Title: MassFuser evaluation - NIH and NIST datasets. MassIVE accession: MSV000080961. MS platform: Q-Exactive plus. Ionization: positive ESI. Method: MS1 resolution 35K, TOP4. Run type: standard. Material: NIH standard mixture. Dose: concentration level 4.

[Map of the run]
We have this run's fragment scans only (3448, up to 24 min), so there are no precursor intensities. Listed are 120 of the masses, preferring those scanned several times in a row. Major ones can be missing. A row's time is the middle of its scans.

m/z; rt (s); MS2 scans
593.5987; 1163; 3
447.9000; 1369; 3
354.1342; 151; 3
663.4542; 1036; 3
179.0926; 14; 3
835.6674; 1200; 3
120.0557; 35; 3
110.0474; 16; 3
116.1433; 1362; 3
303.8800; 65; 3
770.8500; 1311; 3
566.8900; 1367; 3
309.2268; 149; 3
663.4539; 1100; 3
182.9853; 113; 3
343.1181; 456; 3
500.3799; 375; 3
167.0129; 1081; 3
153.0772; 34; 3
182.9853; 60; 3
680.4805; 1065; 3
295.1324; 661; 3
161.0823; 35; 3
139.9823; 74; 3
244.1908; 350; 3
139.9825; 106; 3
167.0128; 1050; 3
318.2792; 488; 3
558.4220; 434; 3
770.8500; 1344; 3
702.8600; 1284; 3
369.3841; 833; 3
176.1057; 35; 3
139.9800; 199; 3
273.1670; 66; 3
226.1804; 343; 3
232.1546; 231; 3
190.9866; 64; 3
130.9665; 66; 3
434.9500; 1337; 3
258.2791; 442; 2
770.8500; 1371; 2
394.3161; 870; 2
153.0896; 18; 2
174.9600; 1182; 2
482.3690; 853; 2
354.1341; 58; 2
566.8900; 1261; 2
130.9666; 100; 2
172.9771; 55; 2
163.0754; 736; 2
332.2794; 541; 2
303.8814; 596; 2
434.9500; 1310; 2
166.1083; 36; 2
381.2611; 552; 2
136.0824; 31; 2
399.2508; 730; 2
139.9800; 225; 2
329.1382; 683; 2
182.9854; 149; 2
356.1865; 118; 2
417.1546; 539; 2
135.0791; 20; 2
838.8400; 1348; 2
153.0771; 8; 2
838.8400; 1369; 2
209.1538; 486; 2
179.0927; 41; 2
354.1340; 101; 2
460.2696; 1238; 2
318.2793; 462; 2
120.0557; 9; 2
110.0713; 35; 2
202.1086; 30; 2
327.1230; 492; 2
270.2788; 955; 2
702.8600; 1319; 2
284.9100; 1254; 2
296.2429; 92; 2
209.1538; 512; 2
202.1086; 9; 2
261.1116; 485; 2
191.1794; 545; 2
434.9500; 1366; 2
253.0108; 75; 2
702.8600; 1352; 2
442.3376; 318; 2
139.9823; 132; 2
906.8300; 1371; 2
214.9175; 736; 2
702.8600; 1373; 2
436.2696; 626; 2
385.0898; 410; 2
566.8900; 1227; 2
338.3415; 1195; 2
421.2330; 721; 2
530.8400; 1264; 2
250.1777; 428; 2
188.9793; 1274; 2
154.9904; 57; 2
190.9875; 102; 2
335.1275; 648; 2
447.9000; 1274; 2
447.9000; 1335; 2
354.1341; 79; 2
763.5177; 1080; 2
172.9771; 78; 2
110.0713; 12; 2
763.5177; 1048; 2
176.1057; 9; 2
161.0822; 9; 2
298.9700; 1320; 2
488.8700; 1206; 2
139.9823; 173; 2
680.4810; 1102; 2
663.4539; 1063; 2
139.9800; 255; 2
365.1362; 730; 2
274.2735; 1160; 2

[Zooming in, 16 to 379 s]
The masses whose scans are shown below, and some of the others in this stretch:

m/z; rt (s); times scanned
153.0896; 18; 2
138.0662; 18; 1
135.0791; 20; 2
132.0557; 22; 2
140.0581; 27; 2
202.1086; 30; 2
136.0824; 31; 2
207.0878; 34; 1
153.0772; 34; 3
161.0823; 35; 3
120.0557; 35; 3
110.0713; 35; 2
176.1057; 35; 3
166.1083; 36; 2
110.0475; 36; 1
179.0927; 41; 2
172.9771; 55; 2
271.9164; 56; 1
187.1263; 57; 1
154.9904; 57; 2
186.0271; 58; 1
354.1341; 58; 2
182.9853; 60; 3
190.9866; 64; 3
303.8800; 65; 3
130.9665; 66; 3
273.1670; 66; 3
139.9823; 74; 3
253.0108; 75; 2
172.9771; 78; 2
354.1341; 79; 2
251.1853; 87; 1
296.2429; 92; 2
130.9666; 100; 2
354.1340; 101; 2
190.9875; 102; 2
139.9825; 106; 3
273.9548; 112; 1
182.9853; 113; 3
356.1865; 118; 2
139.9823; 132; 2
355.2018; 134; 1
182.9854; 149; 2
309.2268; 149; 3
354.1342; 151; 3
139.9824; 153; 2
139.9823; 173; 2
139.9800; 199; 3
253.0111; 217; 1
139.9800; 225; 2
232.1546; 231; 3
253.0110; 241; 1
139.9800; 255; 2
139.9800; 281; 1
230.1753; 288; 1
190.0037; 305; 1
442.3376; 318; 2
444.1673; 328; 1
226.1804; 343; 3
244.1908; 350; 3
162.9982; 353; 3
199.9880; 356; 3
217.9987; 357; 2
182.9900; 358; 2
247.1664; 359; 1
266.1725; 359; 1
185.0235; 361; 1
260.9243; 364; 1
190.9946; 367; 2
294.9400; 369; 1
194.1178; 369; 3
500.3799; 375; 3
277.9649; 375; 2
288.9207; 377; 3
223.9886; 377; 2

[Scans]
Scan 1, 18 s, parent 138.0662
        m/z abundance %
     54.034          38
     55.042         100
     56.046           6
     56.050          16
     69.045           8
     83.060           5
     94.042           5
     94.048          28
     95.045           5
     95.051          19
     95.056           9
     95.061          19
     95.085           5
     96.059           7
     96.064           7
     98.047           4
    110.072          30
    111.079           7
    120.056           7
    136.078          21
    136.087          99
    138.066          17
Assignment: Likely formula C6H7N3O ([M+H]+, ion C6H8N3O+). (p = 0.95).
Peaks:
  54.034 C3H4N+ (loss of C3H4N2O)
  56.050 C3H6N+ (loss of C3H2N2O)
  69.045 C3H5N2+ (loss of C3H3NO)
  83.060 C4H7N2+ (loss of C2HNO)
  95.061 C5H7N2+ (loss of HNCO)
  110.072 C5H8N3+ (loss of CO)
  120.056 C6H6N3+ (loss of H2O)
  138.066 C6H8N3O+ precursor
Ranked candidates for C6H7N3O [M+H]+:
  0.28 O=C1NCCc2cncn21
  0.09 3a,5-dihydro-1H-pyrazolo[1,5-a]pyrazin-4-one, O=C1NC=CN2NC=CC12
  0.04 1,4,5,6-tetrahydropyrrolo[3,2-c]pyrazole-3-carbaldehyde, O=Cc1n[nH]c2c1NCC2
  0.59 not listed

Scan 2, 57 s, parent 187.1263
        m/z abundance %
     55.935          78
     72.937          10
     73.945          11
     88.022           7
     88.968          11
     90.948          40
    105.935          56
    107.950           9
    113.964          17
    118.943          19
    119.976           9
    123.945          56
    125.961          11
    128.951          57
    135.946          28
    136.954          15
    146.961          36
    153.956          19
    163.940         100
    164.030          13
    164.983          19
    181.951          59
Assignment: Best ion formula, uncertain: C9H19N2S+. This spectrum alone may not be enough to confirm it. Much of the strong signal is not assigned to this ion.

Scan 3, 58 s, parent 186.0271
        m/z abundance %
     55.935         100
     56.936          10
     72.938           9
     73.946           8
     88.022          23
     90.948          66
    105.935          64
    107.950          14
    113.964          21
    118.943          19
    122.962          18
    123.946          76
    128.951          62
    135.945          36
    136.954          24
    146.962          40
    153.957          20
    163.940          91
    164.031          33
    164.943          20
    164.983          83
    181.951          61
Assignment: Reads as inorganic or metal-containing ion. (p = 0.65)

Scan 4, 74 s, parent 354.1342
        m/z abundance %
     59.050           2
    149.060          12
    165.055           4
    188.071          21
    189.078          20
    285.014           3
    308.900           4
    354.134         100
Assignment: Composition C20H20NO5+; not identified further. (p = 1.00).
Peaks:
  59.050 C3H7O+
  149.060 C9H9O2+
  165.055 C9H9O3+ (loss of C11H11NO2)
  188.071 C11H10NO2+ (loss of C9H10O3)
  189.078 C11H11NO2+•
  354.134 C20H20NO5+ precursor

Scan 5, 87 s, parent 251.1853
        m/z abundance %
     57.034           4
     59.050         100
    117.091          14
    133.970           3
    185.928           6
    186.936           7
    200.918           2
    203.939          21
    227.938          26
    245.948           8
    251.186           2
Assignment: [M+H]+ of C12H26O5; best candidate, uncertain: Tetrapropylene glycol, CC(O)COC(C)COC(C)COC(C)CO. (p = 0.56). Class: Organooxygen compounds.
Peaks:
  59.050 C3H7O+ (loss of C9H20O4)
  117.091 C6H13O2+ (loss of C6H14O3)
  251.186 C12H27O5+ precursor
Ranked candidates for C12H26O5 [M+H]+:
  0.56 Tetrapropylene glycol, CC(O)COC(C)COC(C)COC(C)CO
  0.04 CC(O)COC(C)COCC(C)OCC(C)O
  0.40 not listed

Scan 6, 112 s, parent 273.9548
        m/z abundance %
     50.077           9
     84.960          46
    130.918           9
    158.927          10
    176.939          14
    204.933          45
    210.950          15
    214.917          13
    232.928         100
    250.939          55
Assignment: Reads as inorganic or metal-containing ion. (p = 0.80)

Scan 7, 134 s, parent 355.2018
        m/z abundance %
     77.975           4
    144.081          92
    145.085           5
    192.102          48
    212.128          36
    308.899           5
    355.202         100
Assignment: Composition C21H27N2O3+; not identified further. (p = 1.00).
Peaks:
  144.081 C10H10N+
  192.102 C11H14NO2+ (loss of C10H13NO)
  212.128 C11H18NO3+ (loss of C10H9N)
  355.202 C21H27N2O3+ precursor

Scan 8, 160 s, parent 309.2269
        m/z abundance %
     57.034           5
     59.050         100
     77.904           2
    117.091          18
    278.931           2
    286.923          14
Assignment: Likely formula C15H32O6 ([M+H]+, ion C15H33O6+). (p = 0.99). Class: Organooxygen compounds.
Peaks:
  57.034 C3H5O+
  59.050 C3H7O+
  117.091 C6H13O2+ (loss of C9H20O4)
Ranked candidates for C15H32O6 [M+H]+:
  0.28 PPG (5), CC(O)COC(C)COC(C)COC(C)COC(C)CO
  0.08 CC(O)COCC(C)OC(C)COCC(C)OC(C)CO
  0.04 CC(O)COC(C)COCC(C)OCC(C)OCC(C)O
  0.03 OCCCOCCCOCCCOCCCOCCCO
  0.57 not listed

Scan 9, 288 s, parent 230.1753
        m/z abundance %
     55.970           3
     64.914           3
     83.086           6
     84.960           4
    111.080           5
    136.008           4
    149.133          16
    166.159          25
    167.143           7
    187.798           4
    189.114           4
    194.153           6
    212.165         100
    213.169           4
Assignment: Likely formula C12H23NO3 ([M+H]+, ion C12H24NO3+). (p = 0.94). Class: Fatty Acyls.
Peaks:
  83.086 C6H11+ (loss of C6H13NO3)
  111.080 C7H11O+ (loss of C5H13NO2)
  149.133 C11H17+
  166.159 C11H20N+ (loss of CH2O2 + H2O)
  167.143 C11H19O+ (loss of CH5NO2)
  194.153 C12H20NO+ (loss of 2 H2O)
  212.165 C12H22NO2+ (loss of H2O)
Ranked candidates for C12H23NO3 [M+H]+:
  0.21 12-amino-12-oxododecanoic acid, NC(=O)CCCCCCCCCCC(=O)O (in silico)
  0.79 not listed

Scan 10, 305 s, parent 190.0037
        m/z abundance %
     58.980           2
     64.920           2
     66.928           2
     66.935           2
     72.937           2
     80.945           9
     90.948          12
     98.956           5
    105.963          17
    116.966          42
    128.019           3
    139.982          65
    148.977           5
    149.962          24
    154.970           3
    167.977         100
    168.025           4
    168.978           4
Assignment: Reads as inorganic or metal-containing ion. (p = 0.80)

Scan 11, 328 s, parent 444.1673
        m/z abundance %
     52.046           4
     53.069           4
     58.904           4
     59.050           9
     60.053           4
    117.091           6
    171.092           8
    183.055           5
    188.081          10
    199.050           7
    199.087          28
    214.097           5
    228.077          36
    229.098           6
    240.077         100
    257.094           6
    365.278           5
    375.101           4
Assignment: Likely formula C24H21N5O4 ([M+H]+, ion C24H22N5O4+). (p = 0.95). Class: Diazanaphthalenes.
Peaks:
  59.050 C3H7O+
  117.091 C6H13O2+
  171.092 C11H11N2+
  183.055 C11H7N2O+
  188.081 C10H10N3O+
  199.050 C11H7N2O2+
  199.087 C12H11N2O+
  214.097 C12H12N3O+
  228.077 C12H10N3O2+
  229.098 C13H13N2O2+
  240.077 C13H10N3O2+

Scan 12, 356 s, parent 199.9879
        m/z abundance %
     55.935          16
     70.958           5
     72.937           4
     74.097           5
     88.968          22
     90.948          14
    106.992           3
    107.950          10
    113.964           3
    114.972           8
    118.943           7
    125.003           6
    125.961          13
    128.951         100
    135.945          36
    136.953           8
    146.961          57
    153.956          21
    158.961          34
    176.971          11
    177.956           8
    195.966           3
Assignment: Reads as inorganic or metal-containing ion. (p = 0.80)

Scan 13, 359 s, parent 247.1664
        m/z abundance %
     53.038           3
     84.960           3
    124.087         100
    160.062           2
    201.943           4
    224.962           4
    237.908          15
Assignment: Best ion formula, uncertain: C12H19N6+. (p = 0.89).
Peaks:
  124.087 C6H10N3+ (loss of C6H9N3)

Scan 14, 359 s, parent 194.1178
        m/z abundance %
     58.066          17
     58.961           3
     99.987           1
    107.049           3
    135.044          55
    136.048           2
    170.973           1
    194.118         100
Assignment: [M]+ of C11H16NO2; best candidate, uncertain: (4-carboxyphenyl)methyl-trimethylazanium, C[N+](C)(C)Cc1ccc(C(=O)O)cc1. (p = 0.57).
Peaks:
  58.066 C3H8N+ (loss of C8H8O2)
  107.049 C7H7O+ (loss of C4H9NO)
  135.044 C8H7O2+ (loss of C3H9N)
  194.118 C11H16NO2+ precursor
Ranked candidates for C11H16NO2 [M]+:
  0.57 (4-carboxyphenyl)methyl-trimethylazanium, C[N+](C)(C)Cc1ccc(C(=O)O)cc1
  0.06 (3-carboxyphenyl)methyl-trimethylazanium, C[N+](C)(C)Cc1cccc(C(=O)O)c1
  0.37 not listed

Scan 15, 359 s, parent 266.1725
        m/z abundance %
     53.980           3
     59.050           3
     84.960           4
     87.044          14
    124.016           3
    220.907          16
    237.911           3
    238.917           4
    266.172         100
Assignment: Composition C13H25NNaO3+; not identified further. This ion alone may not settle the call.

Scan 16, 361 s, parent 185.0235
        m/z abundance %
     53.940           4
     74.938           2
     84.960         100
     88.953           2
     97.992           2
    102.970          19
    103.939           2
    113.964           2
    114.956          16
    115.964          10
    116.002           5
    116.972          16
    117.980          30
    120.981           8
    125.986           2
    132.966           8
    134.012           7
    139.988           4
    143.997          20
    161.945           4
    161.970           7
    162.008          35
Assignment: Reads as inorganic or metal-containing ion. (p = 0.80)

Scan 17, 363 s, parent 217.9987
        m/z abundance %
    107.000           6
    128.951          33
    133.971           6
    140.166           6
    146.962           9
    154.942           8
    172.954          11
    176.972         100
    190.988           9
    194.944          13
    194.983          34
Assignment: Reads as inorganic or metal-containing ion. (p = 0.80)

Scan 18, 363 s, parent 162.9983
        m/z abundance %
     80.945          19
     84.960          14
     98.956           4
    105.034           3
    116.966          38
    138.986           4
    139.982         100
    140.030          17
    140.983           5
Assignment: Reads as inorganic or metal-containing ion. (p = 0.80)

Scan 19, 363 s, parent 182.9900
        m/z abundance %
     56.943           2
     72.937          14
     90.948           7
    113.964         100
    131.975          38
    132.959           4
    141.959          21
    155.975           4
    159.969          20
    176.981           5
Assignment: Reads as inorganic or metal-containing ion. (p = 0.80)

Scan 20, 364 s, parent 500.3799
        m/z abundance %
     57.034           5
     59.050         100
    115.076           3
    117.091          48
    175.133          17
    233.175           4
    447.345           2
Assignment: Likely PPG (8), CC(O)COC(C)COC(C)COC(C)COC(C)COC(C)COC(C)COC(C)CO (C24H50O9, [M+NH4]+). (p = 0.72). Class: Organooxygen compounds.
Peaks:
  57.034 C3H5O+
  59.050 C3H7O+
  117.091 C6H13O2+
  175.133 C9H19O3+
Ranked candidates for C24H50O9 [M+NH4]+:
  0.72 PPG (8), CC(O)COC(C)COC(C)COC(C)COC(C)COC(C)COC(C)COC(C)CO
  0.06 CC(O)COC(C)COC(C)COC(C)COCC(C)OCC(C)OCC(C)OCC(C)O
  0.22 not listed

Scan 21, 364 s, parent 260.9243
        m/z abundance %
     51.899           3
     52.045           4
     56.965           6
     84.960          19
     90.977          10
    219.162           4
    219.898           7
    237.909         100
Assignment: Reads as inorganic or metal-containing ion. (p = 0.80)

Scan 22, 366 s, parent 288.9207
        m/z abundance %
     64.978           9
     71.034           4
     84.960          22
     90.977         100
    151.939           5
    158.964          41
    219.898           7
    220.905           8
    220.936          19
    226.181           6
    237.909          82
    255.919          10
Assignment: Reads as inorganic or metal-containing ion. (p = 0.80)

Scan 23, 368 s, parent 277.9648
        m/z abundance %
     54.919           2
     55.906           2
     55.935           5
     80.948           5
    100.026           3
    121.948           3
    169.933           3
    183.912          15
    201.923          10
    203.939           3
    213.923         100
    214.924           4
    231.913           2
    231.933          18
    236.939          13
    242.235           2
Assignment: Reads as inorganic or metal-containing ion. (p = 0.80)

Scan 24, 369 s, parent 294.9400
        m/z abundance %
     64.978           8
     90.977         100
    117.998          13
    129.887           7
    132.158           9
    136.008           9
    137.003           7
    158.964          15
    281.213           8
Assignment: Reads as salt cluster ion. (p = 0.80)

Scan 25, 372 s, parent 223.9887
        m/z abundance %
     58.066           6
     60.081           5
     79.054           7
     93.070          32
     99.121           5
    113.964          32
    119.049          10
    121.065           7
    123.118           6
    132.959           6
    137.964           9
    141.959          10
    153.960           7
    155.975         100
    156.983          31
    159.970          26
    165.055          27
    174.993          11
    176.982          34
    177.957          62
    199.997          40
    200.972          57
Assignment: Reads as inorganic or metal-containing ion. (p = 0.80)

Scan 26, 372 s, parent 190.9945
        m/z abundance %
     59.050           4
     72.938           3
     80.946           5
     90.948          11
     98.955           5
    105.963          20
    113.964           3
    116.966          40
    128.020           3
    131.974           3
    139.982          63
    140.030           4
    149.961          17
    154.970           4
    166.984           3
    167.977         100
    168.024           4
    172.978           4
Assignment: Reads as inorganic or metal-containing ion. (p = 0.80)

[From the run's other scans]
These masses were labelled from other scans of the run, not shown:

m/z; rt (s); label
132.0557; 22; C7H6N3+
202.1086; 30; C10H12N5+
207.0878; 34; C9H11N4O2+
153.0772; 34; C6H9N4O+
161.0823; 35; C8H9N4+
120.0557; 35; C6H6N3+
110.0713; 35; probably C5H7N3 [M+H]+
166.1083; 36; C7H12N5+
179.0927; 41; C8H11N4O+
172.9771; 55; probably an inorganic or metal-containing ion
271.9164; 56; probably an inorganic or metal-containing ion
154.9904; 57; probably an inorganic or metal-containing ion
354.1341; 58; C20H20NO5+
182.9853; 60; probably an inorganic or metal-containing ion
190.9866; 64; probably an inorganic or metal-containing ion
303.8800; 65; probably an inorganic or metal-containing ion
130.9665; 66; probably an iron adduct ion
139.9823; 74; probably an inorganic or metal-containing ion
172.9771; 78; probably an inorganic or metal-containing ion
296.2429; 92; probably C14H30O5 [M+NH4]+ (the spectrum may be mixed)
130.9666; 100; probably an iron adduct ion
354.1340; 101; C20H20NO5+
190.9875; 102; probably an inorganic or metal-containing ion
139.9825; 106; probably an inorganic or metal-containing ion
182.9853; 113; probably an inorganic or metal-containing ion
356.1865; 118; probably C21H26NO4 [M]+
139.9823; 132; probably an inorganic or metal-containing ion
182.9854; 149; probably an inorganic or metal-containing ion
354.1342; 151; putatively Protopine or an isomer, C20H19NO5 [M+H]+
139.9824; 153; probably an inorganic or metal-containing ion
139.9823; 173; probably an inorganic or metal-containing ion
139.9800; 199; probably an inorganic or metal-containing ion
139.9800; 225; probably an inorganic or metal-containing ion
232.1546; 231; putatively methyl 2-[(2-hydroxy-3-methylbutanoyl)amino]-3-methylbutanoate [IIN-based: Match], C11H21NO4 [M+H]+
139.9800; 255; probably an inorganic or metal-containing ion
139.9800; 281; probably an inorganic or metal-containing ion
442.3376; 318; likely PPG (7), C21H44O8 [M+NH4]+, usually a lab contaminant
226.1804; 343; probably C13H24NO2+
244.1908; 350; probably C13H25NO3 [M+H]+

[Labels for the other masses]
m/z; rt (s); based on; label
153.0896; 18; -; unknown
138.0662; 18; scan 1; probably C6H7N3O [M+H]+
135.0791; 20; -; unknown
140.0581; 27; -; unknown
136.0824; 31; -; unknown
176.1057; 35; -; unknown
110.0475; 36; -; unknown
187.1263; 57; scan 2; tentatively C9H19N2S+ (the spectrum may be mixed)
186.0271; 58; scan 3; probably an inorganic or metal-containing ion
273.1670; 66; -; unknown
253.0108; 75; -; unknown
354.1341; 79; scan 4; C20H20NO5+
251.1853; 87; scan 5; tentatively Tetrapropylene glycol, C12H26O5 [M+H]+, usually a lab contaminant
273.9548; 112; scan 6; probably an inorganic or metal-containing ion
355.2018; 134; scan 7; C21H27N2O3+
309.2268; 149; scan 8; probably C15H32O6 [M+H]+
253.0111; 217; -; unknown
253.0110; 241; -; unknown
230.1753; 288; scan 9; probably C12H23NO3 [M+H]+
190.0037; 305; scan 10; probably an inorganic or metal-containing ion
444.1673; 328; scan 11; probably C24H21N5O4 [M+H]+
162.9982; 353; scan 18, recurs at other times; probably an inorganic or metal-containing ion (perhaps background, or a peak's tail)
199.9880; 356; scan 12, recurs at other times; probably an inorganic or metal-containing ion (perhaps background, or a peak's tail)
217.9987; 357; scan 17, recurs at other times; probably an inorganic or metal-containing ion (perhaps background, or a peak's tail)
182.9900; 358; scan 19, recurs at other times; probably an inorganic or metal-containing ion (perhaps background, or a peak's tail)
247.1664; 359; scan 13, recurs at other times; tentatively C12H19N6+ (perhaps background, or a peak's tail)
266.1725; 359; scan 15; probably C13H25NNaO3+
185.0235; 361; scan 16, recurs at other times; probably an inorganic or metal-containing ion (perhaps background, or a peak's tail)
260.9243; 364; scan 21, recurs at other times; probably an inorganic or metal-containing ion (perhaps background, or a peak's tail)
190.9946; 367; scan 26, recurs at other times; probably an inorganic or metal-containing ion (perhaps background, or a peak's tail)
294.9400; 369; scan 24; probably a salt cluster ion
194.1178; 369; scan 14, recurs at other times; tentatively (4-carboxyphenyl)methyl-trimethylazanium, C11H16NO2 [M]+, usually a lab contaminant (perhaps background, or a peak's tail)
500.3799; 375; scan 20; likely PPG (8), C24H50O9 [M+NH4]+, usually a lab contaminant
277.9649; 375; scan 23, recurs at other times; probably an inorganic or metal-containing ion (perhaps background, or a peak's tail)
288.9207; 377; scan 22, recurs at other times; probably an inorganic or metal-containing ion (perhaps background, or a peak's tail)
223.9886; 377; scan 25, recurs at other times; probably an inorganic or metal-containing ion (perhaps background, or a peak's tail)